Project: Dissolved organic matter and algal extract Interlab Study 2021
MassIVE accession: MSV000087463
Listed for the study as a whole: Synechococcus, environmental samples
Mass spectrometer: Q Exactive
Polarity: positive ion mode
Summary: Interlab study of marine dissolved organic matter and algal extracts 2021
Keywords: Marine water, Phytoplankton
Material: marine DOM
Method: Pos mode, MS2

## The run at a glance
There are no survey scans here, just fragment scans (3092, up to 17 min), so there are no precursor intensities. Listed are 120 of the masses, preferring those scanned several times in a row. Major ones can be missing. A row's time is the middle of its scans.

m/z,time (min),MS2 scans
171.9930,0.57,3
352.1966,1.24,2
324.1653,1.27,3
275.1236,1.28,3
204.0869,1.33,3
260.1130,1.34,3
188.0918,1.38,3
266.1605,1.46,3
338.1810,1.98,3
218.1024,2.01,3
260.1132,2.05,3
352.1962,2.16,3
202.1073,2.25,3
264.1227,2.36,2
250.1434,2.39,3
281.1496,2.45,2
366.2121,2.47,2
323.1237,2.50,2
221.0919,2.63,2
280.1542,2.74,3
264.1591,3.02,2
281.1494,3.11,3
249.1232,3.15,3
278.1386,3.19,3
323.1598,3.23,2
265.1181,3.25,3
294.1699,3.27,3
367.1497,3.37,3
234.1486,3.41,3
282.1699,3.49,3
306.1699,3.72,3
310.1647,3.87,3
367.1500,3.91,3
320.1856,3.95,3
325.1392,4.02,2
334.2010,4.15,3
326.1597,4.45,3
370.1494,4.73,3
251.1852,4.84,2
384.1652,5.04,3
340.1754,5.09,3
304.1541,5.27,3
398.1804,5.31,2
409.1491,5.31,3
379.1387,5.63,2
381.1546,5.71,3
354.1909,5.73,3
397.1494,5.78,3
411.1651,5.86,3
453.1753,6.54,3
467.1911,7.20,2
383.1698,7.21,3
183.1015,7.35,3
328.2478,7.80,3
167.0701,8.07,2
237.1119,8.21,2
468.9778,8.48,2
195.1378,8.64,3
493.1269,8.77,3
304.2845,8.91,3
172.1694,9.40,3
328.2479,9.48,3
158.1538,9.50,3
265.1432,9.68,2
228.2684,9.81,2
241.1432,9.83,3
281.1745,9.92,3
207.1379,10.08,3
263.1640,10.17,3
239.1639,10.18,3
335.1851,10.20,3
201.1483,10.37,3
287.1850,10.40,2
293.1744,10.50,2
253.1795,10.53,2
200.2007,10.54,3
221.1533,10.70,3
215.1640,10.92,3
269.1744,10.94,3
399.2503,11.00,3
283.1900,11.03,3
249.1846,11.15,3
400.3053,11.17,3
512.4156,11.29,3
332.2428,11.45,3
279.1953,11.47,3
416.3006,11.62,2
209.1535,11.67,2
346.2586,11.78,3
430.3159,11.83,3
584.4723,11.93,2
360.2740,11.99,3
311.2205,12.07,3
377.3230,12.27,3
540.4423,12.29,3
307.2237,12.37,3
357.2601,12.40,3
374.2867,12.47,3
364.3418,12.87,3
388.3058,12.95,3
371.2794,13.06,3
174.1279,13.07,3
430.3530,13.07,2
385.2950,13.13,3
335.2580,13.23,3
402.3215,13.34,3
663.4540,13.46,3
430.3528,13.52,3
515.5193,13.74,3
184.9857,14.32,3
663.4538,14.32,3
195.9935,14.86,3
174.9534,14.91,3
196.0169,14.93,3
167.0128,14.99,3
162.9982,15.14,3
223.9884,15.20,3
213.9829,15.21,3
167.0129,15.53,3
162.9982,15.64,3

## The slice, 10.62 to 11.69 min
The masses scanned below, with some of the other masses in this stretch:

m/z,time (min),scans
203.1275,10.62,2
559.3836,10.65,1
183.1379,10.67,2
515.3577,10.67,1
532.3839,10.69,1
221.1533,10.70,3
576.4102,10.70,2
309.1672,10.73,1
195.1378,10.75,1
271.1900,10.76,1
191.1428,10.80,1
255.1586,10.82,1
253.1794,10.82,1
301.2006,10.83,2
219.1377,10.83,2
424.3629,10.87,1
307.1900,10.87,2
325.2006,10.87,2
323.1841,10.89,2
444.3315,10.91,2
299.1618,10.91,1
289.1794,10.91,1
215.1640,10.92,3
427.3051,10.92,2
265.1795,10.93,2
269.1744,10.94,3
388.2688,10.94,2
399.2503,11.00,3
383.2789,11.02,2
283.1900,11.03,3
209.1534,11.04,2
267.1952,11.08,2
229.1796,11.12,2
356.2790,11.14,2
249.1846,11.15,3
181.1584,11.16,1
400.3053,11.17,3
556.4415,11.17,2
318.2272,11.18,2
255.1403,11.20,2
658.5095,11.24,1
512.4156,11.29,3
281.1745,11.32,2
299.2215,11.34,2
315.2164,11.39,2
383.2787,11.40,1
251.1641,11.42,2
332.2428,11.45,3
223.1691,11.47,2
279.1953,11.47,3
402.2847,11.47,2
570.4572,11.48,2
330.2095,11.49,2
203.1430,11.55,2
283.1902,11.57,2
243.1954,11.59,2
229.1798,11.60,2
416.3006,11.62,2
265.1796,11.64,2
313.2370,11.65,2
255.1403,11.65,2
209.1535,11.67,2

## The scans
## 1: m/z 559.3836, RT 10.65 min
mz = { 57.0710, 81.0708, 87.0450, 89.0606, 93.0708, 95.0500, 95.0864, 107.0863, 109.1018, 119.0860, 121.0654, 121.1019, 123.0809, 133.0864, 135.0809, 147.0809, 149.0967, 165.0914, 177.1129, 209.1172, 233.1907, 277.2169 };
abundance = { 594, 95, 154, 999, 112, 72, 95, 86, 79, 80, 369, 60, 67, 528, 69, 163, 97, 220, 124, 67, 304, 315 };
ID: Tentatively Anapoe-X-114, CC(C)(C)CC(C)(C)c1ccc(OCCOCCOCCOCCOCCOCCOCCOCCO)cc1 (C30H54O9, [M+H]+). Likely class: Benzene and substituted derivatives.
Chance of each structure for C30H54O9 [M+H]+: 0.68 Anapoe-X-114, CC(C)(C)CC(C)(C)c1ccc(OCCOCCOCCOCCOCCOCCOCCOCCO)cc1; 0.32 none of these
Peak assignments: 57.0710 = C4H9+; 81.0708 = C6H9+; 87.0450 = C4H7O2+; 89.0606 = C4H9O2+; 93.0708 = C7H9+; 95.0500 = C6H7O+; 95.0864 = C7H11+; 107.0863 = C8H11+; 109.1018 = C8H13+; 119.0860 = C9H11+; 121.0654 = C8H9O+; 147.0809 = C10H11O+; 149.0967 = C10H13O+; 165.0914 = C10H13O2+; 177.1129 = C8H17O4+; 233.1907 = C16H25O+; 277.2169 = C18H29O2+

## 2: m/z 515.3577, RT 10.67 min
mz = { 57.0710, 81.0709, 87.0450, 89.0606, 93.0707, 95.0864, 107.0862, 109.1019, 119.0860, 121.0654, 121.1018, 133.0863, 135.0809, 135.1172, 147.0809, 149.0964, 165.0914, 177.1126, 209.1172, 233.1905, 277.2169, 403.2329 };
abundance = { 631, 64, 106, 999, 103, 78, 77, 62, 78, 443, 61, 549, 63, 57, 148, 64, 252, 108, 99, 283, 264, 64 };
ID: [M+H]+ of C28H50O8, probably CC(C)(C)CC(C)(C)c1ccc(OCCOCCOCCOCCOCCOCCOCCO)cc1. Likely class: Benzene and substituted derivatives.
Chance of each structure for C28H50O8 [M+H]+: 0.71 CC(C)(C)CC(C)(C)c1ccc(OCCOCCOCCOCCOCCOCCOCCO)cc1; 0.29 none of these
Peak assignments: 57.0710 = C4H9+ (piece *C(C)(C)C); 81.0709 = C6H9+; 87.0450 = C4H7O2+; 93.0707 = C7H9+; 95.0864 = C7H11+; 107.0862 = C8H11+; 109.1019 = C8H13+; 119.0860 = C9H11+; 121.0654 = C8H9O+; 135.1172 = C10H15+; 147.0809 = C10H11O+; 149.0964 = C10H13O+; 165.0914 = C10H13O2+; 209.1172 = C12H17O3+; 233.1905 = C16H25O+ (piece *CCOc1ccc(C(C)(C)CC(C)(C)C)cc1); 277.2169 = C18H29O2+ (piece *CCOCCOc1ccc(C(C)(C)CC(C)(C)C)cc1); 403.2329 = C20H35O8+ (piece *c1ccc(OCCOCCOCCOCCOCCOCCOCCO)cc1)

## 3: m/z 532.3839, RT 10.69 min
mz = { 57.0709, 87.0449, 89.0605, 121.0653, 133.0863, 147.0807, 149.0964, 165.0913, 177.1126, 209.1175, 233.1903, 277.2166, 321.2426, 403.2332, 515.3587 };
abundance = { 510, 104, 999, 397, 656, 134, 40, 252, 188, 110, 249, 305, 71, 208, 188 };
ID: [M+NH4]+ of C28H50O8; a weak lead is CC(C)(C)CC(C)(C)c1ccc(OCCOCCOCCOCCOCCOCCOCCO)cc1 or something close to it. Likely class: Benzene and substituted derivatives.
Chance of each structure for C28H50O8 [M+NH4]+: 0.49 CC(C)(C)CC(C)(C)c1ccc(OCCOCCOCCOCCOCCOCCOCCO)cc1; 0.51 none of these
Peak assignments: 57.0709 = C4H9+; 87.0449 = C4H7O2+; 121.0653 = C8H9O+; 147.0807 = C10H11O+; 149.0964 = C10H13O+; 165.0913 = C10H13O2+; 209.1175 = C12H17O3+; 233.1903 = C16H25O+; 277.2166 = C18H29O2+; 403.2332 = C20H35O8+; 515.3587 = C28H51O8+ loss of NH3

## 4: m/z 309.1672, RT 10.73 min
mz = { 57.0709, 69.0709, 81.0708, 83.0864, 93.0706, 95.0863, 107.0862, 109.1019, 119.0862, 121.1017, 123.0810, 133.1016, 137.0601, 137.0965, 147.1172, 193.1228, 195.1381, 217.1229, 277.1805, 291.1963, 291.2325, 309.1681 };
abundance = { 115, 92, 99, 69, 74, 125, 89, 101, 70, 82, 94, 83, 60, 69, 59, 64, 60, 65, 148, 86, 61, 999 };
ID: C15H26NaO5+; most likely C15H26O5 as [M+Na]+. No structure assigned. This ion alone may not settle the call.
Peak assignments: 57.0709 = C4H9+; 69.0709 = C5H9+; 81.0708 = C6H9+; 83.0864 = C6H11+; 93.0706 = C7H9+; 95.0863 = C7H11+; 107.0862 = C8H11+; 109.1019 = C8H13+; 119.0862 = C9H11+; 137.0601 = C8H9O2+; 137.0965 = C9H13O+; 147.1172 = C11H15+; 193.1228 = C12H17O2+; 195.1381 = C12H19O2+; 217.1229 = C14H17O2+; 309.1681 = C15H26NaO5+ (precursor)

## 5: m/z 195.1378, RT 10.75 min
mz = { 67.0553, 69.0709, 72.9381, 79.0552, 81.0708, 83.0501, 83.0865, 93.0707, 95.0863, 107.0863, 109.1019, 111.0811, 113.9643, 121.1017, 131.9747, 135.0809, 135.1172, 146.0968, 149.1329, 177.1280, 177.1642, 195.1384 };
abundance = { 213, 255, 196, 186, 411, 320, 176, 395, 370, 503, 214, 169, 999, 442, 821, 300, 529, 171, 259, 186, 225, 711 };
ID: The ion is C12H19O2+. May be an in-source fragment.
Peak assignments: 67.0553 = C5H7+; 69.0709 = C5H9+; 79.0552 = C6H7+; 81.0708 = C6H9+; 83.0501 = C5H7O+; 83.0865 = C6H11+; 93.0707 = C7H9+; 95.0863 = C7H11+; 107.0863 = C8H11+ loss of C4H8O2; 109.1019 = C8H13+ loss of C4H6O2; 111.0811 = C7H11O+ loss of C5H8O; 135.1172 = C10H15+ loss of C2H4O2; 149.1329 = C11H17+ loss of CH2O2; 177.1280 = C12H17O+ loss of H2O; 195.1384 = C12H19O2+ (precursor)

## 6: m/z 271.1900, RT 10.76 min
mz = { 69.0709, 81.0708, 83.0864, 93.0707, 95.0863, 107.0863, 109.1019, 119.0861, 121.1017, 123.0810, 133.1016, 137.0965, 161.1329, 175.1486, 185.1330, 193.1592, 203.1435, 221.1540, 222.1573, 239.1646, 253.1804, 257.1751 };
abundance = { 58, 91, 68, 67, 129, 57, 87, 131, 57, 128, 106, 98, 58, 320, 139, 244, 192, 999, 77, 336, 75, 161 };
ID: A weak lead: FA 14:2;O2 methyl ester, C15H26O4, [M+H]+.
Peak assignments: 69.0709 = C5H9+; 81.0708 = C6H9+; 83.0864 = C6H11+; 93.0707 = C7H9+; 95.0863 = C7H11+; 107.0863 = C8H11+; 109.1019 = C8H13+; 119.0861 = C9H11+; 137.0965 = C9H13O+; 161.1329 = C12H17+; 175.1486 = C13H19+; 185.1330 = C14H17+; 193.1592 = C13H21O+ loss of C2H6O3; 203.1435 = C14H19O+; 221.1540 = C14H21O2+; 239.1646 = C14H23O3+ loss of CH4O; 253.1804 = C15H25O3+ loss of H2O; 257.1751 = C14H25O4+ loss of CH2

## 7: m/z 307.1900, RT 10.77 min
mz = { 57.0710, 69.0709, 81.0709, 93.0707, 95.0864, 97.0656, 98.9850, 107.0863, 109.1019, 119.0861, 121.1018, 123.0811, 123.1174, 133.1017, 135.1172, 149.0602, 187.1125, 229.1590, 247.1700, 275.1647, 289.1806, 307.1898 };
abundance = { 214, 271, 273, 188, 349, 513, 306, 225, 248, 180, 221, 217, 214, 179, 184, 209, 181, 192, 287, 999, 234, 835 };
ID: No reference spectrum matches. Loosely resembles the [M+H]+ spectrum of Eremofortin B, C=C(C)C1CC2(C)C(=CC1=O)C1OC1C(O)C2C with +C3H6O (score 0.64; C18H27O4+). Formula candidates: C18H27O4+, score 0.90. If C18H27O4+: fragment formulas: 289.1806 C18H25O3+, 275.1647 C17H23O3+, 247.1700 C16H23O2+, 229.1590 C16H21O+, 187.1125 C13H15O+, 149.0602 C9H9O2+, 135.1172 C10H15+, 123.1174 C9H15+, 119.0861 C9H11+, 109.1019 C8H13+, 107.0863 C8H11+, 97.0656 C6H9O+, 95.0864 C7H11+, 93.0707 C7H9+, 81.0709 C6H9+, 69.0709 C5H9+, 57.0710 C4H9+. Neutral losses: H2O to 289.1806, CH4O to 275.1647, C2H4O2 to 247.1700.

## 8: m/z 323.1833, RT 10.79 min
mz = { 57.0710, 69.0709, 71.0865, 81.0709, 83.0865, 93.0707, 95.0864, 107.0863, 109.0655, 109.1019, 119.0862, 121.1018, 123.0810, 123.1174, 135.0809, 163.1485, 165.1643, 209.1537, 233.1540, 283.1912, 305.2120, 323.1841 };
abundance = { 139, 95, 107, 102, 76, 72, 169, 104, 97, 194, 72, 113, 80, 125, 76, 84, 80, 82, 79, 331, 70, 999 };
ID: C16H28NaO5+; most likely C16H28O5 as [M+Na]+. No structure assigned. This ion alone may not settle the call.
Peak assignments: 57.0710 = C4H9+; 69.0709 = C5H9+; 71.0865 = C5H11+; 81.0709 = C6H9+; 83.0865 = C6H11+; 93.0707 = C7H9+; 95.0864 = C7H11+; 107.0863 = C8H11+; 109.0655 = C7H9O+; 109.1019 = C8H13+; 119.0862 = C9H11+; 123.1174 = C9H15+; 163.1485 = C12H19+; 165.1643 = C12H21+; 209.1537 = C13H21O2+; 233.1540 = C15H21O2+; 283.1912 = C16H27O4+ loss of HNaO; 323.1841 = C16H28NaO5+ (precursor)

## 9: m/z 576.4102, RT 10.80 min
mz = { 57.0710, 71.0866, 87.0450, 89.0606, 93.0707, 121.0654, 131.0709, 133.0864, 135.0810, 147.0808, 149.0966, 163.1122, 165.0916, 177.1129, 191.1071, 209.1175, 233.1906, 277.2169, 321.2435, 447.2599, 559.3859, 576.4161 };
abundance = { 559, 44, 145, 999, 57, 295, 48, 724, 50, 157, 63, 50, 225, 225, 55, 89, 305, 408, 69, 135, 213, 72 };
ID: Elutes with scan 1, and together they fit one molecule, C30H54O9, as [M+H]+ there and [M+NH4]+ here. Tentatively Anapoe-X-114, CC(C)(C)CC(C)(C)c1ccc(OCCOCCOCCOCCOCCOCCOCCOCCO)cc1 (C30H54O9, [M+NH4]+).
Chance of each structure for C30H54O9 [M+NH4]+: 0.53 Anapoe-X-114, CC(C)(C)CC(C)(C)c1ccc(OCCOCCOCCOCCOCCOCCOCCOCCO)cc1; 0.11 CCCCCCCCc1ccc(OCCOCCOCCOCCOCCOCCOCCOCCO)cc1; 0.36 none of these
Peak assignments: 57.0710 = C4H9+; 71.0866 = C5H11+; 87.0450 = C4H7O2+; 89.0606 = C4H9O2+; 93.0707 = C7H9+; 121.0654 = C8H9O+; 131.0709 = C6H11O3+; 147.0808 = C10H11O+; 149.0966 = C10H13O+; 163.1122 = C11H15O+; 165.0916 = C10H13O2+; 177.1129 = C8H17O4+; 191.1071 = C12H15O2+; 209.1175 = C12H17O3+; 233.1906 = C16H25O+; 277.2169 = C18H29O2+; 447.2599 = C22H39O9+; 559.3859 = C30H55O9+ loss of NH3; 576.4161 = C30H58NO9+ (precursor)

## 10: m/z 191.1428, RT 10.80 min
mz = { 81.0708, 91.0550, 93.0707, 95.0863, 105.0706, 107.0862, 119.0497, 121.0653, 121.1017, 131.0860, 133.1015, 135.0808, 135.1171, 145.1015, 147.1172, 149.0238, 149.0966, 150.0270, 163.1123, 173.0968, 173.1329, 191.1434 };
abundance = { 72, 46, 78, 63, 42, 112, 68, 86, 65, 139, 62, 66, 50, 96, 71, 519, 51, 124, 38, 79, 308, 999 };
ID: The ion is C13H19O+.
Peak assignments: 81.0708 = C6H9+; 91.0550 = C7H7+; 93.0707 = C7H9+ loss of C6H10O; 95.0863 = C7H11+ loss of C6H8O; 105.0706 = C8H9+ loss of C5H10O; 107.0862 = C8H11+ loss of C5H8O; 119.0497 = C8H7O+ loss of C5H12; 121.0653 = C8H9O+ loss of C5H10; 131.0860 = C10H11+ loss of C3H8O; 135.1171 = C10H15+ loss of C3H4O; 147.1172 = C11H15+ loss of C2H4O; 149.0966 = C10H13O+ loss of C3H6; 163.1123 = C11H15O+ loss of C2H4; 173.1329 = C13H17+ loss of H2O; 191.1434 = C13H19O+ (precursor)

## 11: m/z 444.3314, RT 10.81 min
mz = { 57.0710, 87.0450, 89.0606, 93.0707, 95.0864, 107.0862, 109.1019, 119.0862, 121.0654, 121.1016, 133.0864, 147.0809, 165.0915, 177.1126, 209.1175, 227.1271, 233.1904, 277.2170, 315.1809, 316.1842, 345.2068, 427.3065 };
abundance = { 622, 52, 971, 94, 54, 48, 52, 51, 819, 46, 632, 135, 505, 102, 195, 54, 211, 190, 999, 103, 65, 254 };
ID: [M+NH4]+ of C24H42O6, probably CC(C)(C)CC(C)(C)c1ccc(OCCOCCOCCOCCOCCO)cc1. Likely class: Benzene and substituted derivatives.
Chance of each structure for C24H42O6 [M+NH4]+: 0.76 CC(C)(C)CC(C)(C)c1ccc(OCCOCCOCCOCCOCCO)cc1; 0.24 none of these
Peak assignments: 57.0710 = C4H9+ (piece *C(C)(C)C); 87.0450 = C4H7O2+; 93.0707 = C7H9+; 95.0864 = C7H11+; 107.0862 = C8H11+; 109.1019 = C8H13+; 119.0862 = C9H11+; 121.0654 = C8H9O+; 147.0809 = C10H11O+; 165.0915 = C10H13O2+; 209.1175 = C12H17O3+; 233.1904 = C16H25O+ (piece *CCOc1ccc(C(C)(C)CC(C)(C)C)cc1); 315.1809 = C16H27O6+ (piece *c1ccc(OCCOCCOCCOCCOCCO)cc1); 427.3065 = C24H43O6+ loss of NH3

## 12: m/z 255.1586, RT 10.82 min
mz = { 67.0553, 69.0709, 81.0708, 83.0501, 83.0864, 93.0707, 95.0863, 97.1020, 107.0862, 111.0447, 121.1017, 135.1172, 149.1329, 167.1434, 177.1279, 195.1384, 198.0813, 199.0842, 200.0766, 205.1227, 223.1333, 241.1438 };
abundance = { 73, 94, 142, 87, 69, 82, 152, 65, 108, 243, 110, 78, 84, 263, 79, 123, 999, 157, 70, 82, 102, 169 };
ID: C14H23O4+; most likely C14H22O4 as [M+H]+. No structure assigned.
Peak assignments: 67.0553 = C5H7+; 69.0709 = C5H9+; 81.0708 = C6H9+; 83.0501 = C5H7O+; 83.0864 = C6H11+; 93.0707 = C7H9+; 95.0863 = C7H11+; 97.1020 = C7H13+; 107.0862 = C8H11+; 111.0447 = C6H7O2+; 135.1172 = C10H15+; 149.1329 = C11H17+; 167.1434 = C11H19O+ loss of C3H4O3; 177.1279 = C12H17O+ loss of C2H6O3; 195.1384 = C12H19O2+ loss of C2H4O2; 205.1227 = C13H17O2+; 223.1333 = C13H19O3+ loss of CH4O; 241.1438 = C13H21O4+ loss of CH2

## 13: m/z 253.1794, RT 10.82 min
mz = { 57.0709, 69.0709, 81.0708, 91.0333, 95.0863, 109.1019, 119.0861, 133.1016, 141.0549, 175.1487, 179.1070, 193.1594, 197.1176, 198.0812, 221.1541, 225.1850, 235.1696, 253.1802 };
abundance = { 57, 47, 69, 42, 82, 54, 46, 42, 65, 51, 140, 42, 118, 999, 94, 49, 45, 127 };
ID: The ion is C15H25O3+. Some main peaks are unassigned, so the spectrum may be mixed.

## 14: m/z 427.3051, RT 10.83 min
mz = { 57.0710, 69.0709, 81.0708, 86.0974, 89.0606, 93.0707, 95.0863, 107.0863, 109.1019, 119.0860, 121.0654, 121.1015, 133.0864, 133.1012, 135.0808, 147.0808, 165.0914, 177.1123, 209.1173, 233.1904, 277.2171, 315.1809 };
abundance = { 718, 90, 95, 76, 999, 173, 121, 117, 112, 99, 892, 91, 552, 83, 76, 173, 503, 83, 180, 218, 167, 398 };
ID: Tentatively CC(C)(C)CC(C)(C)c1ccc(OCCOCCOCCOCCOCCO)cc1 (C24H42O6, [M+H]+).
Chance of each structure for C24H42O6 [M+H]+: 0.57 CC(C)(C)CC(C)(C)c1ccc(OCCOCCOCCOCCOCCO)cc1; 0.03 CCCCCC(C)(C)c1ccc(OCCOCCOCCOCCOCCO)cc1; 0.40 none of these
Peak assignments: 57.0710 = C4H9+; 69.0709 = C5H9+; 81.0708 = C6H9+; 93.0707 = C7H9+; 95.0863 = C7H11+; 107.0863 = C8H11+; 109.1019 = C8H13+; 119.0860 = C9H11+; 121.0654 = C8H9O+; 147.0808 = C10H11O+; 165.0914 = C10H13O2+; 209.1173 = C12H17O3+; 233.1904 = C16H25O+; 277.2171 = C18H29O2+; 315.1809 = C16H27O6+

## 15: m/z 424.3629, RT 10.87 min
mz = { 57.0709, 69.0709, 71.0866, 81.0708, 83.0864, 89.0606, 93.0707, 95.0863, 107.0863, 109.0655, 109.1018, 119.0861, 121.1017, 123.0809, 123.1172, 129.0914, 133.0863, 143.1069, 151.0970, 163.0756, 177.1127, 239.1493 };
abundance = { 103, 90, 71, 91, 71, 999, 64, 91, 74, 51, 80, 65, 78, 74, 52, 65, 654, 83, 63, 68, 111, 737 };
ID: Likely Laureth-5, CCCCCCCCCCCCOCCOCCOCCOCCOCCO or a close isomer (C22H46O6, [M+NH4]+).
Chance of each structure for C22H46O6 [M+NH4]+: 0.34 Laureth-5, CCCCCCCCCCCCOCCOCCOCCOCCOCCO; 0.17 CCCCCCCCCCC(C)OCCOCCOCCOCCOCCO; 0.49 none of these
Peak assignments: 57.0709 = C4H9+; 69.0709 = C5H9+; 71.0866 = C5H11+; 81.0708 = C6H9+; 83.0864 = C6H11+; 93.0707 = C7H9+; 95.0863 = C7H11+; 107.0863 = C8H11+; 109.0655 = C7H9O+; 109.1018 = C8H13+; 119.0861 = C9H11+; 123.1172 = C9H15+; 129.0914 = C7H13O2+; 143.1069 = C8H15O2+; 151.0970 = C6H15O4+; 239.1493 = C10H23O6+

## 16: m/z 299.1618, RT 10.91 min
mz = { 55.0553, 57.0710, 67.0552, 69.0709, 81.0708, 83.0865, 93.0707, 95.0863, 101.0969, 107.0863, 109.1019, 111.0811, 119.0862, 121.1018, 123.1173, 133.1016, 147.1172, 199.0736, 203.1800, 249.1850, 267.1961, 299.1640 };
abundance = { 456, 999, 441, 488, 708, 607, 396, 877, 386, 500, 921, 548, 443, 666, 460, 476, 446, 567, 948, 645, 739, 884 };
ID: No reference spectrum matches. No formula scored well. By mass alone: 147.1172 C11H15+, 123.1173 C9H15+, 119.0862 C9H11+, 111.0811 C7H11O+, 109.1019 C8H13+, 107.0863 C8H11+, 101.0969 C6H13O+, 95.0863 C7H11+, 93.0707 C7H9+, 83.0865 C6H11+, 81.0708 C6H9+, 67.0552 C5H7+.

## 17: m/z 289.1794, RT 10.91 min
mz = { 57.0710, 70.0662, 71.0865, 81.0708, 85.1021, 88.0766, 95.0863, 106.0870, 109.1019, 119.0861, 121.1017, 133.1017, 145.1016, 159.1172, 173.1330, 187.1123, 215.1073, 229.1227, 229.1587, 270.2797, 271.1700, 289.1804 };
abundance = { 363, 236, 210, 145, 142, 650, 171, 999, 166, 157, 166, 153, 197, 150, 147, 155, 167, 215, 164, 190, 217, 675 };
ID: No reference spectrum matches. No formula scored well. Neutral losses: H2O to 271.1700, C2H4O2 to 229.1587. By mass alone: 173.1330 C13H17+, 159.1172 C12H15+, 119.0861 C9H11+, 109.1019 C8H13+, 95.0863 C7H11+, 88.0766 C4H10NO+, 85.1021 C6H13+, 81.0708 C6H9+, 71.0865 C5H11+.

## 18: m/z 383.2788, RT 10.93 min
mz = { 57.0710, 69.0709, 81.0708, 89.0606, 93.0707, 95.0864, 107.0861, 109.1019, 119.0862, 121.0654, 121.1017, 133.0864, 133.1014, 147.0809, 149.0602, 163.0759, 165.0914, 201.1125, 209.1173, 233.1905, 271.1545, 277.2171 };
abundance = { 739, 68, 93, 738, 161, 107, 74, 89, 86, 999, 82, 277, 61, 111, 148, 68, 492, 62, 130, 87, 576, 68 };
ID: [M+H]+ of C22H38O5; a weak lead is Triton X-45(n=4), CC(C)(C)CC(C)(C)c1ccc(OCCOCCOCCOCCO)cc1 or something close to it.
Chance of each structure for C22H38O5 [M+H]+: 0.24 Triton X-45(n=4), CC(C)(C)CC(C)(C)c1ccc(OCCOCCOCCOCCO)cc1; 0.76 none of these
Peak assignments: 57.0710 = C4H9+; 69.0709 = C5H9+; 81.0708 = C6H9+; 93.0707 = C7H9+; 95.0864 = C7H11+; 107.0861 = C8H11+; 109.1019 = C8H13+; 119.0862 = C9H11+; 121.0654 = C8H9O+; 147.0809 = C10H11O+; 149.0602 = C9H9O2+; 163.0759 = C10H11O2+; 165.0914 = C10H13O2+; 201.1125 = C10H17O4+; 209.1173 = C12H17O3+; 233.1905 = C16H25O+; 271.1545 = C14H23O5+; 277.2171 = C18H29O2+

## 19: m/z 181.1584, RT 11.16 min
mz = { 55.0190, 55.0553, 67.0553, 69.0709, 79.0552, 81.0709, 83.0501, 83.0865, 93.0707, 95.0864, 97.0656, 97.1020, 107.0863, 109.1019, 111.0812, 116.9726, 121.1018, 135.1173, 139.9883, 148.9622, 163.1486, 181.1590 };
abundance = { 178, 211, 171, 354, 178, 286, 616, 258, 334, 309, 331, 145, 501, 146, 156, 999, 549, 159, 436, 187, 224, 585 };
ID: The ion is C12H21O+.
Peak assignments: 55.0190 = C3H3O+; 55.0553 = C4H7+; 67.0553 = C5H7+; 69.0709 = C5H9+; 79.0552 = C6H7+; 81.0709 = C6H9+; 83.0501 = C5H7O+ loss of C7H14; 83.0865 = C6H11+ loss of C6H10O; 93.0707 = C7H9+ loss of C5H12O; 95.0864 = C7H11+ loss of C5H10O; 97.0656 = C6H9O+ loss of C6H12; 97.1020 = C7H13+ loss of C5H8O; 107.0863 = C8H11+ loss of C4H10O; 109.1019 = C8H13+ loss of C4H8O; 111.0812 = C7H11O+ loss of C5H10; 135.1173 = C10H15+ loss of C2H6O; 163.1486 = C12H19+ loss of H2O; 181.1590 = C12H21O+ (precursor)

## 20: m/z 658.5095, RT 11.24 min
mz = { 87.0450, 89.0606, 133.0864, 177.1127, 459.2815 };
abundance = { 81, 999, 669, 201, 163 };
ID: C33H72NO11+; most likely C33H68O11 as [M+NH4]+. No structure assigned. Likely class: Organooxygen compounds.
Chance of each structure for C33H68O11 [M+NH4]+: 0.23 C13-Alcohol-10-ethoxylate, CCCCCCCCCCCCCOCCOCCOCCOCCOCCOCCOCCOCCOCCOCCO; 0.20 CCCCCCCCCCCC(C)OCCOCCOCCOCCOCCOCCOCCOCCOCCOCCO; 0.05 CC(C)CCCCCCCCCCOCCOCCOCCOCCOCCOCCOCCOCCOCCOCCO; 0.52 none of these
Peak assignments: 87.0450 = C4H7O2+; 89.0606 = C4H9O2+; 177.1127 = C8H17O4+; 459.2815 = C20H43O11+

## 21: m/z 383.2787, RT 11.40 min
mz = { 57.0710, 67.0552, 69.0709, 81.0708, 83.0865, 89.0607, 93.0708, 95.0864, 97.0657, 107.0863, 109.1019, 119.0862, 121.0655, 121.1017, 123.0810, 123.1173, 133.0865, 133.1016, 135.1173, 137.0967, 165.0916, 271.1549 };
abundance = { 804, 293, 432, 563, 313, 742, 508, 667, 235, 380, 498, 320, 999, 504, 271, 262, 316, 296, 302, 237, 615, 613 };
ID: [M+H]+ of C22H38O5; a weak lead is Triton X-45(n=4), CC(C)(C)CC(C)(C)c1ccc(OCCOCCOCCOCCO)cc1 or something close to it.
Chance of each structure for C22H38O5 [M+H]+: 0.15 Triton X-45(n=4), CC(C)(C)CC(C)(C)c1ccc(OCCOCCOCCOCCO)cc1; 0.85 none of these
Peak assignments: 57.0710 = C4H9+; 67.0552 = C5H7+; 69.0709 = C5H9+; 81.0708 = C6H9+; 83.0865 = C6H11+; 93.0708 = C7H9+; 95.0864 = C7H11+; 97.0657 = C6H9O+; 107.0863 = C8H11+; 109.1019 = C8H13+; 119.0862 = C9H11+; 121.0655 = C8H9O+; 123.1173 = C9H15+; 135.1173 = C10H15+; 137.0967 = C9H13O+; 165.0916 = C10H13O2+; 271.1549 = C14H23O5+

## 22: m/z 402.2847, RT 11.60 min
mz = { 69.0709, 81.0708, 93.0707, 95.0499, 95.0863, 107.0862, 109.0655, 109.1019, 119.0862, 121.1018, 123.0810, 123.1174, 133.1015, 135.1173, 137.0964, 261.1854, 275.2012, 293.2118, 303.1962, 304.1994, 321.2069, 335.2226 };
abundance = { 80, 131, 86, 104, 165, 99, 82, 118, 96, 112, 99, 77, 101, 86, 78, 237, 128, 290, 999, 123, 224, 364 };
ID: C21H40NO6+; most likely C21H36O6 as [M+NH4]+. No structure assigned.
Peak assignments: 69.0709 = C5H9+; 81.0708 = C6H9+; 93.0707 = C7H9+; 95.0499 = C6H7O+; 95.0863 = C7H11+; 107.0862 = C8H11+; 109.0655 = C7H9O+; 109.1019 = C8H13+; 119.0862 = C9H11+; 123.1174 = C9H15+; 135.1173 = C10H15+; 137.0964 = C9H13O+; 275.2012 = C18H27O2+; 293.2118 = C18H29O3+; 303.1962 = C19H27O3+; 321.2069 = C19H29O4+; 335.2226 = C20H31O4+

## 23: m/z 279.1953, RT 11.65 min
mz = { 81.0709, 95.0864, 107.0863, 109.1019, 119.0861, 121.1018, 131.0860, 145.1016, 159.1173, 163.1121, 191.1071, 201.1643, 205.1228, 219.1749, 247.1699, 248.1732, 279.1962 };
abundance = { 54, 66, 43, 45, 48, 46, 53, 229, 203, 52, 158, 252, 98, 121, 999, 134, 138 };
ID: Level 3: related to the [M+H]+ ion of Methyl jasmonate, CCC=CCC1C(=O)CCC1CC(=O)OC, with +C4H6 (+54.0470 Da). 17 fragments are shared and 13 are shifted. Formula C17H26O3, [M+H]+. The scaffold is a hypothesis.
Peak assignments: 81.0709 = C6H9+; 95.0864 = C7H11+; 107.0863 = C8H11+; 109.1019 = C8H13+; 119.0861 = C9H11+; 131.0860 = C10H11+; 159.1173 = C12H15+; 163.1121 = C11H15O+; 191.1071 = C12H15O2+ loss of C5H12O; 201.1643 = C15H21+ loss of C2H6O3; 205.1228 = C13H17O2+ loss of C4H10O; 219.1749 = C15H23O+ loss of C2H4O2; 247.1699 = C16H23O2+ loss of CH4O; 279.1962 = C17H27O3+ (precursor)

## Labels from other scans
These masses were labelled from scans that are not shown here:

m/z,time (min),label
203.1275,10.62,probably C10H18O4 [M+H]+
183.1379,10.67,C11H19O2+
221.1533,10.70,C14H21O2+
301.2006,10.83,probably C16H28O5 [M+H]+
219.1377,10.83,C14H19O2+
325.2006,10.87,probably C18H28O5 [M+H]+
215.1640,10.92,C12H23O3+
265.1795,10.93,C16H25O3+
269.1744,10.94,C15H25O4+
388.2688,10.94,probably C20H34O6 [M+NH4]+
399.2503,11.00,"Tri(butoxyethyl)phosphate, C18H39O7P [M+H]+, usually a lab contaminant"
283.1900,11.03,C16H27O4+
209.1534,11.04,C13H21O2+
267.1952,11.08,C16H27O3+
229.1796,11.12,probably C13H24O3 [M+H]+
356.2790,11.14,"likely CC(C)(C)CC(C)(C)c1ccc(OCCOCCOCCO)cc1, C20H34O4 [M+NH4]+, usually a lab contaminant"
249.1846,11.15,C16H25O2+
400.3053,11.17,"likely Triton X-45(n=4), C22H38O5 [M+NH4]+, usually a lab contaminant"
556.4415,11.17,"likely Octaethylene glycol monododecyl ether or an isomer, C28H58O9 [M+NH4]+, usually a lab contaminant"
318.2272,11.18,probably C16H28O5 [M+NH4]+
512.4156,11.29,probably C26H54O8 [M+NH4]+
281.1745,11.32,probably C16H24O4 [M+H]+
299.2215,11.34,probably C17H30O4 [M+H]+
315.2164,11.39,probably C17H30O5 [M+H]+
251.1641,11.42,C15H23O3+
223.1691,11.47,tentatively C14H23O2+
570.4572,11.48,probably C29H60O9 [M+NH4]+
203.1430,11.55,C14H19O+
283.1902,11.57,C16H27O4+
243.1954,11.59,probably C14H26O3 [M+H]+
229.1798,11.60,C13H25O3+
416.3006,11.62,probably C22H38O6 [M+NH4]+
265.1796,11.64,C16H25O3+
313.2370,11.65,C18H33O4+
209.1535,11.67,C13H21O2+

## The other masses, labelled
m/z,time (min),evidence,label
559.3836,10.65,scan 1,"tentatively Anapoe-X-114, C30H54O9 [M+H]+, usually a lab contaminant"
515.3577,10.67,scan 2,"likely CC(C)(C)CC(C)(C)c1ccc(OCCOCCOCCOCCOCCOCCOCCO)cc1, C28H50O8 [M+H]+, usually a lab contaminant"
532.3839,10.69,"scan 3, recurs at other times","tentatively CC(C)(C)CC(C)(C)c1ccc(OCCOCCOCCOCCOCCOCCOCCO)cc1 or an isomer, C28H50O8 [M+NH4]+, usually a lab contaminant (perhaps background, or a peak's tail)"
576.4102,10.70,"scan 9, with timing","probably [M+NH4]+ of the molecule that gives 559.3836 (tentatively Anapoe-X-114), usually a lab contaminant"
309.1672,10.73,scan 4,probably C15H26O5 [M+Na]+
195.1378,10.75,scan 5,C12H19O2+
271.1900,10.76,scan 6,"tentatively FA 14:2;O2 methyl ester, C15H26O4 [M+H]+"
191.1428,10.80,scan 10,C13H19O+
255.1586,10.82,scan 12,probably C14H22O4 [M+H]+
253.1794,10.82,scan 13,probably C15H25O3+ (the spectrum may be mixed)
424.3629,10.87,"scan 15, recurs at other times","likely Laureth-5 or an isomer, C22H46O6 [M+NH4]+, usually a lab contaminant (perhaps background, or a peak's tail)"
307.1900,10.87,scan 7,unknown
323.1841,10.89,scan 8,probably C16H28O5 [M+Na]+
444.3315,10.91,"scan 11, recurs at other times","likely CC(C)(C)CC(C)(C)c1ccc(OCCOCCOCCOCCOCCO)cc1, C24H42O6 [M+NH4]+, usually a lab contaminant (perhaps background, or a peak's tail)"
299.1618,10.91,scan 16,unknown
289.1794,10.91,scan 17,unknown
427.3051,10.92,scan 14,"tentatively CC(C)(C)CC(C)(C)c1ccc(OCCOCCOCCOCCOCCO)cc1, C24H42O6 [M+H]+, usually a lab contaminant"
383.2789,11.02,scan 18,"tentatively Triton X-45(n=4) or an isomer, C22H38O5 [M+H]+, usually a lab contaminant"
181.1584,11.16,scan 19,C12H21O+
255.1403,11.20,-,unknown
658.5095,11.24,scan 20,probably C33H68O11 [M+NH4]+
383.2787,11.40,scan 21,"tentatively Triton X-45(n=4) or an isomer, C22H38O5 [M+H]+, usually a lab contaminant"
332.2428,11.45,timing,probably [M+NH4]+ of the molecule that gives 315.2164 (C17H30O5)
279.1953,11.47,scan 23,probably C17H26O3 [M+H]+
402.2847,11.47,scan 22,probably C21H36O6 [M+NH4]+
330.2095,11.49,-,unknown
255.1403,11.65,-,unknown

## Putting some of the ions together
- At 10.65 min, 2 masses probably come from one molecule, tentatively Anapoe-X-114 (C30H54O9), usually a lab contaminant: 559.3836 [M+H]+ and 576.4102 [M+NH4]+.
- At 11.39 min, 2 masses probably come from one molecule, C17H30O5: 315.2164 [M+H]+ and 332.2428 [M+NH4]+.